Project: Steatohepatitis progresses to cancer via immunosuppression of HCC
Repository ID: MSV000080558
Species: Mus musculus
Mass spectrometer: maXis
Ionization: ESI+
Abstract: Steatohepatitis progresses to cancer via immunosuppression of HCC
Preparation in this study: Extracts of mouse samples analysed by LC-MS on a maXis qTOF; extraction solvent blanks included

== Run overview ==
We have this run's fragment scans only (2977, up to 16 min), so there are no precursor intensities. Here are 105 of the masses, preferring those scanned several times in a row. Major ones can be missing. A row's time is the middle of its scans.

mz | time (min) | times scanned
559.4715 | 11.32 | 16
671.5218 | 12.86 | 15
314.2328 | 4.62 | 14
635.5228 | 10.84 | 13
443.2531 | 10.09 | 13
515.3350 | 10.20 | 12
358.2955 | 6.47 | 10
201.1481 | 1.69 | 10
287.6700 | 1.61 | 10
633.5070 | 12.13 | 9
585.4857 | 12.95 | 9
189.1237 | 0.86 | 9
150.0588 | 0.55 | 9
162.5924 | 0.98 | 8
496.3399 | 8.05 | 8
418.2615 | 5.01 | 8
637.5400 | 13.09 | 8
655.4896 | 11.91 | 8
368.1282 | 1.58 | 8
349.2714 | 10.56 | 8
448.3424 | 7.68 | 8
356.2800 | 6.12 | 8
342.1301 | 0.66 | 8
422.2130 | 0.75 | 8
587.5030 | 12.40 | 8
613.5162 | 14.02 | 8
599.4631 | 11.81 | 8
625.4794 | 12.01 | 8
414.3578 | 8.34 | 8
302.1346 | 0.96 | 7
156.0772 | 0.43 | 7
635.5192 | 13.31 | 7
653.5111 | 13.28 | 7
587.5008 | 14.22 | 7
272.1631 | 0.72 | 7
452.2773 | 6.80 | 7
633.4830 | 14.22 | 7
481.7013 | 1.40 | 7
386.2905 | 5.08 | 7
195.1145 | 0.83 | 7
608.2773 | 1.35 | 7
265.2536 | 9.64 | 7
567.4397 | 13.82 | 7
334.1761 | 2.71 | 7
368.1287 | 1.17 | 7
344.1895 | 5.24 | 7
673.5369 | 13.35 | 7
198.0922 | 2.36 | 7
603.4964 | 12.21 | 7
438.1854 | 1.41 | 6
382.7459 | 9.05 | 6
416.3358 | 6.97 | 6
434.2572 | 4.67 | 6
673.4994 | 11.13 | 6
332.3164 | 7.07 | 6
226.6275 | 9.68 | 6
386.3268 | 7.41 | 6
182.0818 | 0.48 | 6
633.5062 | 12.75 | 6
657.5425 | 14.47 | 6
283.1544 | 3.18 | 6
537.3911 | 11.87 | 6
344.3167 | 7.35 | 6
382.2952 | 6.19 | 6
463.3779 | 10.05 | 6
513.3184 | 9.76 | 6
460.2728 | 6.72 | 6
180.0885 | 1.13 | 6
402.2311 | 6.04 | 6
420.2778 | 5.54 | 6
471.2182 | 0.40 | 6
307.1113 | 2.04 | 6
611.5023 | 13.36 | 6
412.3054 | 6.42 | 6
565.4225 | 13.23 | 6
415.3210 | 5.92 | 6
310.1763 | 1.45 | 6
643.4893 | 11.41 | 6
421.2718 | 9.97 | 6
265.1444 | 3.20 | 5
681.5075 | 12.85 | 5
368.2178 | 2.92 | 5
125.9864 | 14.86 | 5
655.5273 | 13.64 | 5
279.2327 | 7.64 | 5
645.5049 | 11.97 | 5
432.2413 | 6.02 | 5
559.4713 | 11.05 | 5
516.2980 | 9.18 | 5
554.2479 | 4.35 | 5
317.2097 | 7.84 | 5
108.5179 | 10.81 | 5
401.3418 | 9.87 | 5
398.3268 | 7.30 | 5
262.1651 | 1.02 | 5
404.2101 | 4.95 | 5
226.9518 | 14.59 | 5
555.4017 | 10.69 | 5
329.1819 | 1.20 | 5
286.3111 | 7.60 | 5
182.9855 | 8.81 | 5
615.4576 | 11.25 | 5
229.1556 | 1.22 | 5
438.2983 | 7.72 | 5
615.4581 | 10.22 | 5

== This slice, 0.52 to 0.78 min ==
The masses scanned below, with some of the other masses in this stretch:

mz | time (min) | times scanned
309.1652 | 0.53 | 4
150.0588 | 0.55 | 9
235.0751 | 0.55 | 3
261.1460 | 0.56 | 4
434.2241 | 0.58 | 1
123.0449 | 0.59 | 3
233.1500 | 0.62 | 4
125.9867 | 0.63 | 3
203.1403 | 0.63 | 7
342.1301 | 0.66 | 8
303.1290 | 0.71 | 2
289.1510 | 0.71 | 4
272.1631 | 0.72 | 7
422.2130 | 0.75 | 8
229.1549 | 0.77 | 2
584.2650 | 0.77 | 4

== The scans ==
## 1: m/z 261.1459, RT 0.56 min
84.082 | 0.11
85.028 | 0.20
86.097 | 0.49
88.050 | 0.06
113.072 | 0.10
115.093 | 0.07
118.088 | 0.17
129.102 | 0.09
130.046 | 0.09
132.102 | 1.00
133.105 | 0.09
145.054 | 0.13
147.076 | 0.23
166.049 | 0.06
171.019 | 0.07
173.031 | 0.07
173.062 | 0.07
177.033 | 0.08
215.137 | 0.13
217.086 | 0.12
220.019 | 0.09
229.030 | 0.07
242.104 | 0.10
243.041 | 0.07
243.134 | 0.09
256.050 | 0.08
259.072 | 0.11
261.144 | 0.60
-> Likely formula C11H20N2O5 ([M+H]+, ion C11H21N2O5+).
Assigned peaks: 85.028 = C4H5O2+ | 86.097 = C5H12N+ | 113.072 = C5H9N2O+ | 129.102 = C6H13N2O+ | 132.102 = C6H14NO2+ | 147.076 = C5H11N2O3+ | 166.049 = C8H8NO3+ | 243.134 = C11H19N2O4+ (loss of H2O) | 261.144 = C11H21N2O5+ precursor

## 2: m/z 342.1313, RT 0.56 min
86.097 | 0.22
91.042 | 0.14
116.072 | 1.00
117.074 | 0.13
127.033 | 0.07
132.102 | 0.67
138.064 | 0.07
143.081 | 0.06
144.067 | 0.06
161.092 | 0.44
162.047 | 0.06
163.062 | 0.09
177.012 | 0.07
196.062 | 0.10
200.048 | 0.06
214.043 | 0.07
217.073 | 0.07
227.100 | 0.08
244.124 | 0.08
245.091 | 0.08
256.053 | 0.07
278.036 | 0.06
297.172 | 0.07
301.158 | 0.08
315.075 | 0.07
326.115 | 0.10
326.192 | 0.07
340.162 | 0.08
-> Low-mass fragments fit 143.081 C6H11N2O2+, 86.097 C5H12N+. Commonly read as 86.097 (leucine or isoleucine immonium), though other structures fit.

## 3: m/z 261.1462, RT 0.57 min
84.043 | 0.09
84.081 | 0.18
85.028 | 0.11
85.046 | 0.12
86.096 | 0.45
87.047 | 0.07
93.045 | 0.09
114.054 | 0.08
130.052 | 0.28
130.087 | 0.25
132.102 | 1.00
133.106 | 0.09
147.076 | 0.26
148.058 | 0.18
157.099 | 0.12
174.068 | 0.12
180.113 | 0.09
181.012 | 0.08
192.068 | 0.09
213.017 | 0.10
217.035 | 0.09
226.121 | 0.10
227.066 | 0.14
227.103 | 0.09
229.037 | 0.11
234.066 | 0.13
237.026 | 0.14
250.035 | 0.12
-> Low-mass fragments fit 147.076 C5H11N2O3+, 130.087 C6H12NO2+, 86.096 C5H12N+, 85.028 C4H5O2+, 84.081 C5H10N+. Commonly read as 86.096 (leucine or isoleucine immonium), 84.081 (lysine or pipecolate immonium), though other structures fit.

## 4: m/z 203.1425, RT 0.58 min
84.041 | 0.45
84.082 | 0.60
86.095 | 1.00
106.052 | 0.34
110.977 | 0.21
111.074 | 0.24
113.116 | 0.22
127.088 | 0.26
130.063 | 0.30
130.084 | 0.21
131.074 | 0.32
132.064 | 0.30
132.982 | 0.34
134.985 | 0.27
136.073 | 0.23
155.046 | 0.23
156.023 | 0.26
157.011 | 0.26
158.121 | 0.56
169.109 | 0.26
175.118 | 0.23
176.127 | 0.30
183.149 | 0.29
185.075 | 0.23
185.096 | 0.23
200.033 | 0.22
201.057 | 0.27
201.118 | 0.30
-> Precursor loses CH3NO to 158.121.

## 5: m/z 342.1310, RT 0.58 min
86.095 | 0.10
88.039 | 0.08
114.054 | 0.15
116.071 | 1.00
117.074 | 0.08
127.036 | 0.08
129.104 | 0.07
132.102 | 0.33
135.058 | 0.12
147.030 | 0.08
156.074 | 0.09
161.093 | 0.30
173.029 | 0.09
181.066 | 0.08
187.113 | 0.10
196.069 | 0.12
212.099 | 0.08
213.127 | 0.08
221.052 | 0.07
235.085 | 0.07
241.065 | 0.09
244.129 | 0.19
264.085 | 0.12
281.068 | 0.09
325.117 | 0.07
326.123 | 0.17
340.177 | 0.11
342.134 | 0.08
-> Precursor loses C6H6 to 264.085. Low-mass fragments fit 116.071 C5H10NO2+, 88.039 C3H6NO2+.

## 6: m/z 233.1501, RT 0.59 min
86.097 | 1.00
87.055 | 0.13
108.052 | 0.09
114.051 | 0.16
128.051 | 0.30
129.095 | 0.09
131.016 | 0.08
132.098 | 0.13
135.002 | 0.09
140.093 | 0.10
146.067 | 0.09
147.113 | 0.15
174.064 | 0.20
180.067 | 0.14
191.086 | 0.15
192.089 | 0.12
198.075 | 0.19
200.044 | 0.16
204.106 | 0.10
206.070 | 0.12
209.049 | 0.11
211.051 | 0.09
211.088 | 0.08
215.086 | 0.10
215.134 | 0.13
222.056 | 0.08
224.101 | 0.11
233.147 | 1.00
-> Low-mass fragments fit 87.055 C3H7N2O+, 86.097 C5H12N+. Commonly read as 86.097 (leucine or isoleucine immonium), though other structures fit.

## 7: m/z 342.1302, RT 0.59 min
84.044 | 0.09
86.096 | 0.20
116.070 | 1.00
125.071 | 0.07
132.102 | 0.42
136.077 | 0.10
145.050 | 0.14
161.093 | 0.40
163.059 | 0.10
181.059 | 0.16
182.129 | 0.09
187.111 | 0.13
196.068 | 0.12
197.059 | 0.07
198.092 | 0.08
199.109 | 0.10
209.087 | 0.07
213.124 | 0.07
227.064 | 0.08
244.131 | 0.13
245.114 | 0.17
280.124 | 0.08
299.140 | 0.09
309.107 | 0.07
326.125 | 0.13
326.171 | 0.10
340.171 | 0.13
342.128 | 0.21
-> Low-mass fragments fit 136.077 C8H10NO+, 116.070 C5H10NO2+, 86.096 C5H12N+, 84.044 C4H6NO+. Commonly read as 86.096 (leucine or isoleucine immonium), though other structures fit. Candidate ion formulas, none certain: C14H20N3O7+ 0.08.

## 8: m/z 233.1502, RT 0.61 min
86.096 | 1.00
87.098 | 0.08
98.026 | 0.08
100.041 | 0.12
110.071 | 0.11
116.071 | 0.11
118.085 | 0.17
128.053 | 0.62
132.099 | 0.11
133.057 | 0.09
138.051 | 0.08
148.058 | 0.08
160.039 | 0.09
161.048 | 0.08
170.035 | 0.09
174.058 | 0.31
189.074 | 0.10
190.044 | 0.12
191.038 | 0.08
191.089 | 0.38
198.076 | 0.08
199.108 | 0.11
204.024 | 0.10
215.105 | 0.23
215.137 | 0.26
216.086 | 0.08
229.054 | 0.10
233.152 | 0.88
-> Tentative composition C10H21N2O4+.

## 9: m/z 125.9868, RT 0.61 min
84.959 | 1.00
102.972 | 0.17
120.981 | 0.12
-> Probably not a sample metabolite as such: calcium adduct ion, CaC3H4NO2+.

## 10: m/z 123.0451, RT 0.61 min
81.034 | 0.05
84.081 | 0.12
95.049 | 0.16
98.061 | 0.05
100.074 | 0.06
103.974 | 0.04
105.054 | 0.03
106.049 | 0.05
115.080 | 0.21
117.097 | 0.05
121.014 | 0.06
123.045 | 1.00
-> Precursor loses CO to 95.049, C2H2O to 81.034.

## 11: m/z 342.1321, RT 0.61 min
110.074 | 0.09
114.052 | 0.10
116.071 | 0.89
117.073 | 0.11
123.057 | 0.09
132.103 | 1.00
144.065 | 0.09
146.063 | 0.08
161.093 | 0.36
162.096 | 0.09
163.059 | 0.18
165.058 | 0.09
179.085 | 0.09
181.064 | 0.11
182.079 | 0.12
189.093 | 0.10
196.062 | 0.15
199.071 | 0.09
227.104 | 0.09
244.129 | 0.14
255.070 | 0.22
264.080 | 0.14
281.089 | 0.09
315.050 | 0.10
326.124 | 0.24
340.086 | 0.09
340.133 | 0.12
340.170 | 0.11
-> Low-mass fragments fit 132.103 C6H14NO2+, 116.071 C5H10NO2+.

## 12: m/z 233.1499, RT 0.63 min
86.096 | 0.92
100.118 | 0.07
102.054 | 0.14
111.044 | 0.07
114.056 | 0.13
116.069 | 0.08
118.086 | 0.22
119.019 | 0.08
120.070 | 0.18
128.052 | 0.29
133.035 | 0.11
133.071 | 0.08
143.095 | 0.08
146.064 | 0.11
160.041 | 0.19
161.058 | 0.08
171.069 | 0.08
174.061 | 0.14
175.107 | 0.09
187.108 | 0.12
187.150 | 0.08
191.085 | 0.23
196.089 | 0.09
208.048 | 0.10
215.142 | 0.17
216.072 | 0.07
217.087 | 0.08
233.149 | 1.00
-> Tentative composition C10H21N2O4+.

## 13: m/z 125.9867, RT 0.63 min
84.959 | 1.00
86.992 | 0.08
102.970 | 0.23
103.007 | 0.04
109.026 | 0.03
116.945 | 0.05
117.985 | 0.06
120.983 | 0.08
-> Probably not a sample metabolite as such: calcium adduct ion, CaC3H4NO2+.

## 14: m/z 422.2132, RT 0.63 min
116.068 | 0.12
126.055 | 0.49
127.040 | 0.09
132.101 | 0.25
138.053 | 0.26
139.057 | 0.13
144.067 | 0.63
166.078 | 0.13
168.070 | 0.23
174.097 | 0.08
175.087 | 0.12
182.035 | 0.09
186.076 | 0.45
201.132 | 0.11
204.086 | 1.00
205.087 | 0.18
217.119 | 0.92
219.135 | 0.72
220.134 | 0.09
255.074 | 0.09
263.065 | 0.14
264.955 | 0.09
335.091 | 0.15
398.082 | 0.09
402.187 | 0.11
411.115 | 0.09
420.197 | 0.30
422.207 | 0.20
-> Likely formula C17H31N3O9 ([M+H]+, ion C17H32N3O9+). A better scan would help confirm this.
Possible structures for C17H31N3O9 [M+H]+ (probability): CC(=O)NC1C(OC(C)C(N)C(=O)NC(C(=O)O)C(C)C)OC(CO)C(O)C1O (in silico) (14%) | something else (86%)
Assigned peaks: 126.055 = C6H8NO2+ | 127.040 = C6H7O3+ | 132.101 = C6H14NO2+ | 144.067 = C6H10NO3+ | 166.078 = C13H10+• | 175.087 = C10H11N2O+ | 186.076 = C8H12NO4+ | 204.086 = C8H14NO5+ | 217.119 = C9H17N2O4+ | 219.135 = C9H19N2O4+ | 220.134 = C13H18NO2+ | 263.065 = C9H13NO8+•

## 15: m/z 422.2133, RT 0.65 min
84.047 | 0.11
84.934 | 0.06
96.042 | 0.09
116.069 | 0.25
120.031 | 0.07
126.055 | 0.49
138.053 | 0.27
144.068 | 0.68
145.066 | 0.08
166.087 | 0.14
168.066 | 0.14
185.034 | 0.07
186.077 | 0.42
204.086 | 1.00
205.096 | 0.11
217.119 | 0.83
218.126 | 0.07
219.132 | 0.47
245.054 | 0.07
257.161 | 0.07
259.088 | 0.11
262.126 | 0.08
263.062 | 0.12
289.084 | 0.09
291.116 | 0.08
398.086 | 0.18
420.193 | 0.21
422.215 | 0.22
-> Tentative composition C17H32N3O9+.
Assigned peaks: 126.055 = C6H8NO2+ | 144.068 = C9H8N2+• | 145.066 = C10H9O+ | 166.087 = C9H12NO2+ | 168.066 = C8H10NO3+ | 186.077 = C8H12NO4+ | 204.086 = C8H14NO5+ | 217.119 = C9H17N2O4+ | 422.215 = C17H32N3O9+ precursor

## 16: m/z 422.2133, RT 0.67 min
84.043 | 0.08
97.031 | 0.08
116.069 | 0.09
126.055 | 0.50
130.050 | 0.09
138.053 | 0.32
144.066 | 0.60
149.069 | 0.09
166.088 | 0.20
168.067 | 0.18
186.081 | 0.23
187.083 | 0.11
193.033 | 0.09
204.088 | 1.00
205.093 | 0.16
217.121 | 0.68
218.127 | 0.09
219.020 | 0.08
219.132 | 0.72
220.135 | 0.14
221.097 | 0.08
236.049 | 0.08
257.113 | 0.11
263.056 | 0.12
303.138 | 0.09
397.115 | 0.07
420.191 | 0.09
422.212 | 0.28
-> Tentative composition C17H32N3O9+.
Assigned peaks: 84.043 = C4H6NO+ | 126.055 = C6H8NO2+ | 130.050 = C5H8NO3+ | 144.066 = C6H10NO3+ | 204.088 = C8H14NO5+ | 221.097 = C16H13O+ | 257.113 = C11H17N2O5+ | 303.138 = C9H23N2O9+ | 422.212 = C17H32N3O9+ precursor

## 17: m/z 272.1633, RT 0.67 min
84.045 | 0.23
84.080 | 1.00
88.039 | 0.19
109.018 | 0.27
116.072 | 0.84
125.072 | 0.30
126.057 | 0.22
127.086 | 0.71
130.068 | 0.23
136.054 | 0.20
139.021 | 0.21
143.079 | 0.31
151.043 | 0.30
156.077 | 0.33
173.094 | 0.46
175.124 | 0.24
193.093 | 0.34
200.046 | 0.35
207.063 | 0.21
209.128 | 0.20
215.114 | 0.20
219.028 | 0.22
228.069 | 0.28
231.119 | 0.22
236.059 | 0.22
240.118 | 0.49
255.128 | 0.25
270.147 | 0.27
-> Low-mass fragments fit 125.072 C6H9N2O+, 116.072 C5H10NO2+, 88.039 C3H6NO2+, 84.080 C5H10N+, 84.045 C4H6NO+. Commonly read as 84.080 (lysine or pipecolate immonium), 84.045 (glutamate or glutamine fragment), though other structures fit.

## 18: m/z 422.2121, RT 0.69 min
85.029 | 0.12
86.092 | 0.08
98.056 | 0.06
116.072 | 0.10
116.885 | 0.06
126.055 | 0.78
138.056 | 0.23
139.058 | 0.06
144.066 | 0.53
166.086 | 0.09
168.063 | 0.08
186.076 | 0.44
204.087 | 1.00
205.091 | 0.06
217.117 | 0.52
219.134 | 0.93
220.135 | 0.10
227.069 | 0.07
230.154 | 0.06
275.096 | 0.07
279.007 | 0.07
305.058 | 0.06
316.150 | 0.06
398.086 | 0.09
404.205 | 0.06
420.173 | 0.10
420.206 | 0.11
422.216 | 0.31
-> Likely formula C17H31N3O9 ([M+H]+, ion C17H32N3O9+). A better scan would help confirm this.
Possible structures for C17H31N3O9 [M+H]+ (probability): CC(=O)NC1C(OC(C)C(N)C(=O)NC(C(=O)O)C(C)C)OC(CO)C(O)C1O (in silico) (14%) | something else (86%)
Assigned peaks: 85.029 = C4H5O2+ | 126.055 = C6H8NO2+ | 138.056 = C7H8NO2+ | 144.066 = C6H10NO3+ | 166.086 = C9H12NO2+ | 186.076 = C8H12NO4+ | 204.087 = C8H14NO5+ | 217.117 = C9H17N2O4+ | 219.134 = C9H19N2O4+ | 230.154 = C15H20NO+ | 316.150 = C13H22N3O6+ | 404.205 = C17H30N3O8+ (loss of H2O) | 422.216 = C17H32N3O9+ precursor

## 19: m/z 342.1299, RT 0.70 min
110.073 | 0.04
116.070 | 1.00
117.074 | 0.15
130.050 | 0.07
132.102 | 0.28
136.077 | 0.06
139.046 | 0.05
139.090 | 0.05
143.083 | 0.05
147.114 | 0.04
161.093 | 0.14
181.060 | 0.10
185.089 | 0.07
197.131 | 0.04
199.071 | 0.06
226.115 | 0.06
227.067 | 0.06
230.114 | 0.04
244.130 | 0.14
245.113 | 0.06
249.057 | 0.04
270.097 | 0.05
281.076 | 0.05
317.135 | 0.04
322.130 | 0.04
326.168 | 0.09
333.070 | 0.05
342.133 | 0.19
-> Tentative composition C14H20N3O7+. A better scan would help confirm this.
Assigned peaks: 116.070 = C5H10NO2+ | 130.050 = C5H8NO3+ | 132.102 = C6H14NO2+ | 136.077 = C8H10NO+ | 143.083 = C6H11N2O2+ | 161.093 = C6H13N2O3+ | 199.071 = C8H11N2O4+ | 227.067 = C9H11N2O5+ | 230.114 = C9H16N3O4+ | 244.130 = C10H18N3O4+ (loss of C4H2O3) | 245.113 = C10H17N2O5+ (loss of C4H3NO2) | 270.097 = C12H16NO6+ (loss of C2H4N2O) | 281.076 = C12H13N2O6+ (loss of C2H7NO) | 342.133 = C14H20N3O7+ precursor

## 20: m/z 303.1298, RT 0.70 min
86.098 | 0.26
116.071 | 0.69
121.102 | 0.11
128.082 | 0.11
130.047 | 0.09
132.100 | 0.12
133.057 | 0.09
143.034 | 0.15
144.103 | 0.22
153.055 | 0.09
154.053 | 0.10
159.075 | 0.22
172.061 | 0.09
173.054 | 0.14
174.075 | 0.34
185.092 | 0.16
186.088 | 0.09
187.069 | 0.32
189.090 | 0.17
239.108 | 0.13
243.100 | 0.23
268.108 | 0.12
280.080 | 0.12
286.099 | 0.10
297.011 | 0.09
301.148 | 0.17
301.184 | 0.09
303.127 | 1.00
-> Low-mass fragments fit 144.103 C7H14NO2+, 121.102 C9H13+, 116.071 C5H10NO2+.

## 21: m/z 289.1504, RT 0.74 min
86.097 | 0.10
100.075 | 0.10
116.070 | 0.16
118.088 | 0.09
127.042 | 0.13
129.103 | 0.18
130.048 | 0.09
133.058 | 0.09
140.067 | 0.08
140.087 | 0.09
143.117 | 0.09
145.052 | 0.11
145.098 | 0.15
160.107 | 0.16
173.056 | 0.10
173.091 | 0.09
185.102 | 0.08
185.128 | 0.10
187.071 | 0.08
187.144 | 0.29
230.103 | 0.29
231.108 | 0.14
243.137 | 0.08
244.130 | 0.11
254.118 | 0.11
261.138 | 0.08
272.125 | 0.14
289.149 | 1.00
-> Tentative composition C11H21N4O5+. A better scan would help confirm this.
Assigned peaks: 86.097 = C5H12N+ | 100.075 = C5H10NO+ | 116.070 = C5H10NO2+ | 127.042 = C9H5N+• | 129.103 = C6H13N2O+ | 143.117 = C7H15N2O+ | 145.052 = C9H7NO+• | 145.098 = C6H13N2O2+ | 160.107 = C6H14N3O2+ | 173.056 = C6H9N2O4+ | 185.102 = C7H13N4O2+ | 185.128 = C9H17N2O2+ | 187.071 = C7H11N2O4+ | 187.144 = C9H19N2O2+ | 230.103 = C10H16NO5+ (loss of CH5N3) | 244.130 = C10H18N3O4+ (loss of CH3NO) | 272.125 = C11H18N3O5+ (loss of NH3) | 289.149 = C11H21N4O5+ precursor

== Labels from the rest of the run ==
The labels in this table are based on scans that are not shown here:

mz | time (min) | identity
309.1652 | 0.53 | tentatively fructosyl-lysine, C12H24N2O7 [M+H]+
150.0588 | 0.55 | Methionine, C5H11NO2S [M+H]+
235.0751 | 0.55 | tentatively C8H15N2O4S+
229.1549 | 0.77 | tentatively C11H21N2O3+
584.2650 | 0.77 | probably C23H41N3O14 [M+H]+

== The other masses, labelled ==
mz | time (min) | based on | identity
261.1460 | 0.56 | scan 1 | probably C11H20N2O5 [M+H]+
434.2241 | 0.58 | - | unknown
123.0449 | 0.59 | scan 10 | unknown
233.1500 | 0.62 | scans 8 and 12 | tentatively C10H21N2O4+
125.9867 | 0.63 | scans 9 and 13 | probably a calcium adduct ion
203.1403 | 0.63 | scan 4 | unknown
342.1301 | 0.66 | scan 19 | tentatively C14H20N3O7+
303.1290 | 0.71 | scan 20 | unknown
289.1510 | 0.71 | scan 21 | tentatively C11H21N4O5+
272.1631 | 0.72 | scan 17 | unknown
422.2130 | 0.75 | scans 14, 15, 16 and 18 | probably C17H31N3O9 [M+H]+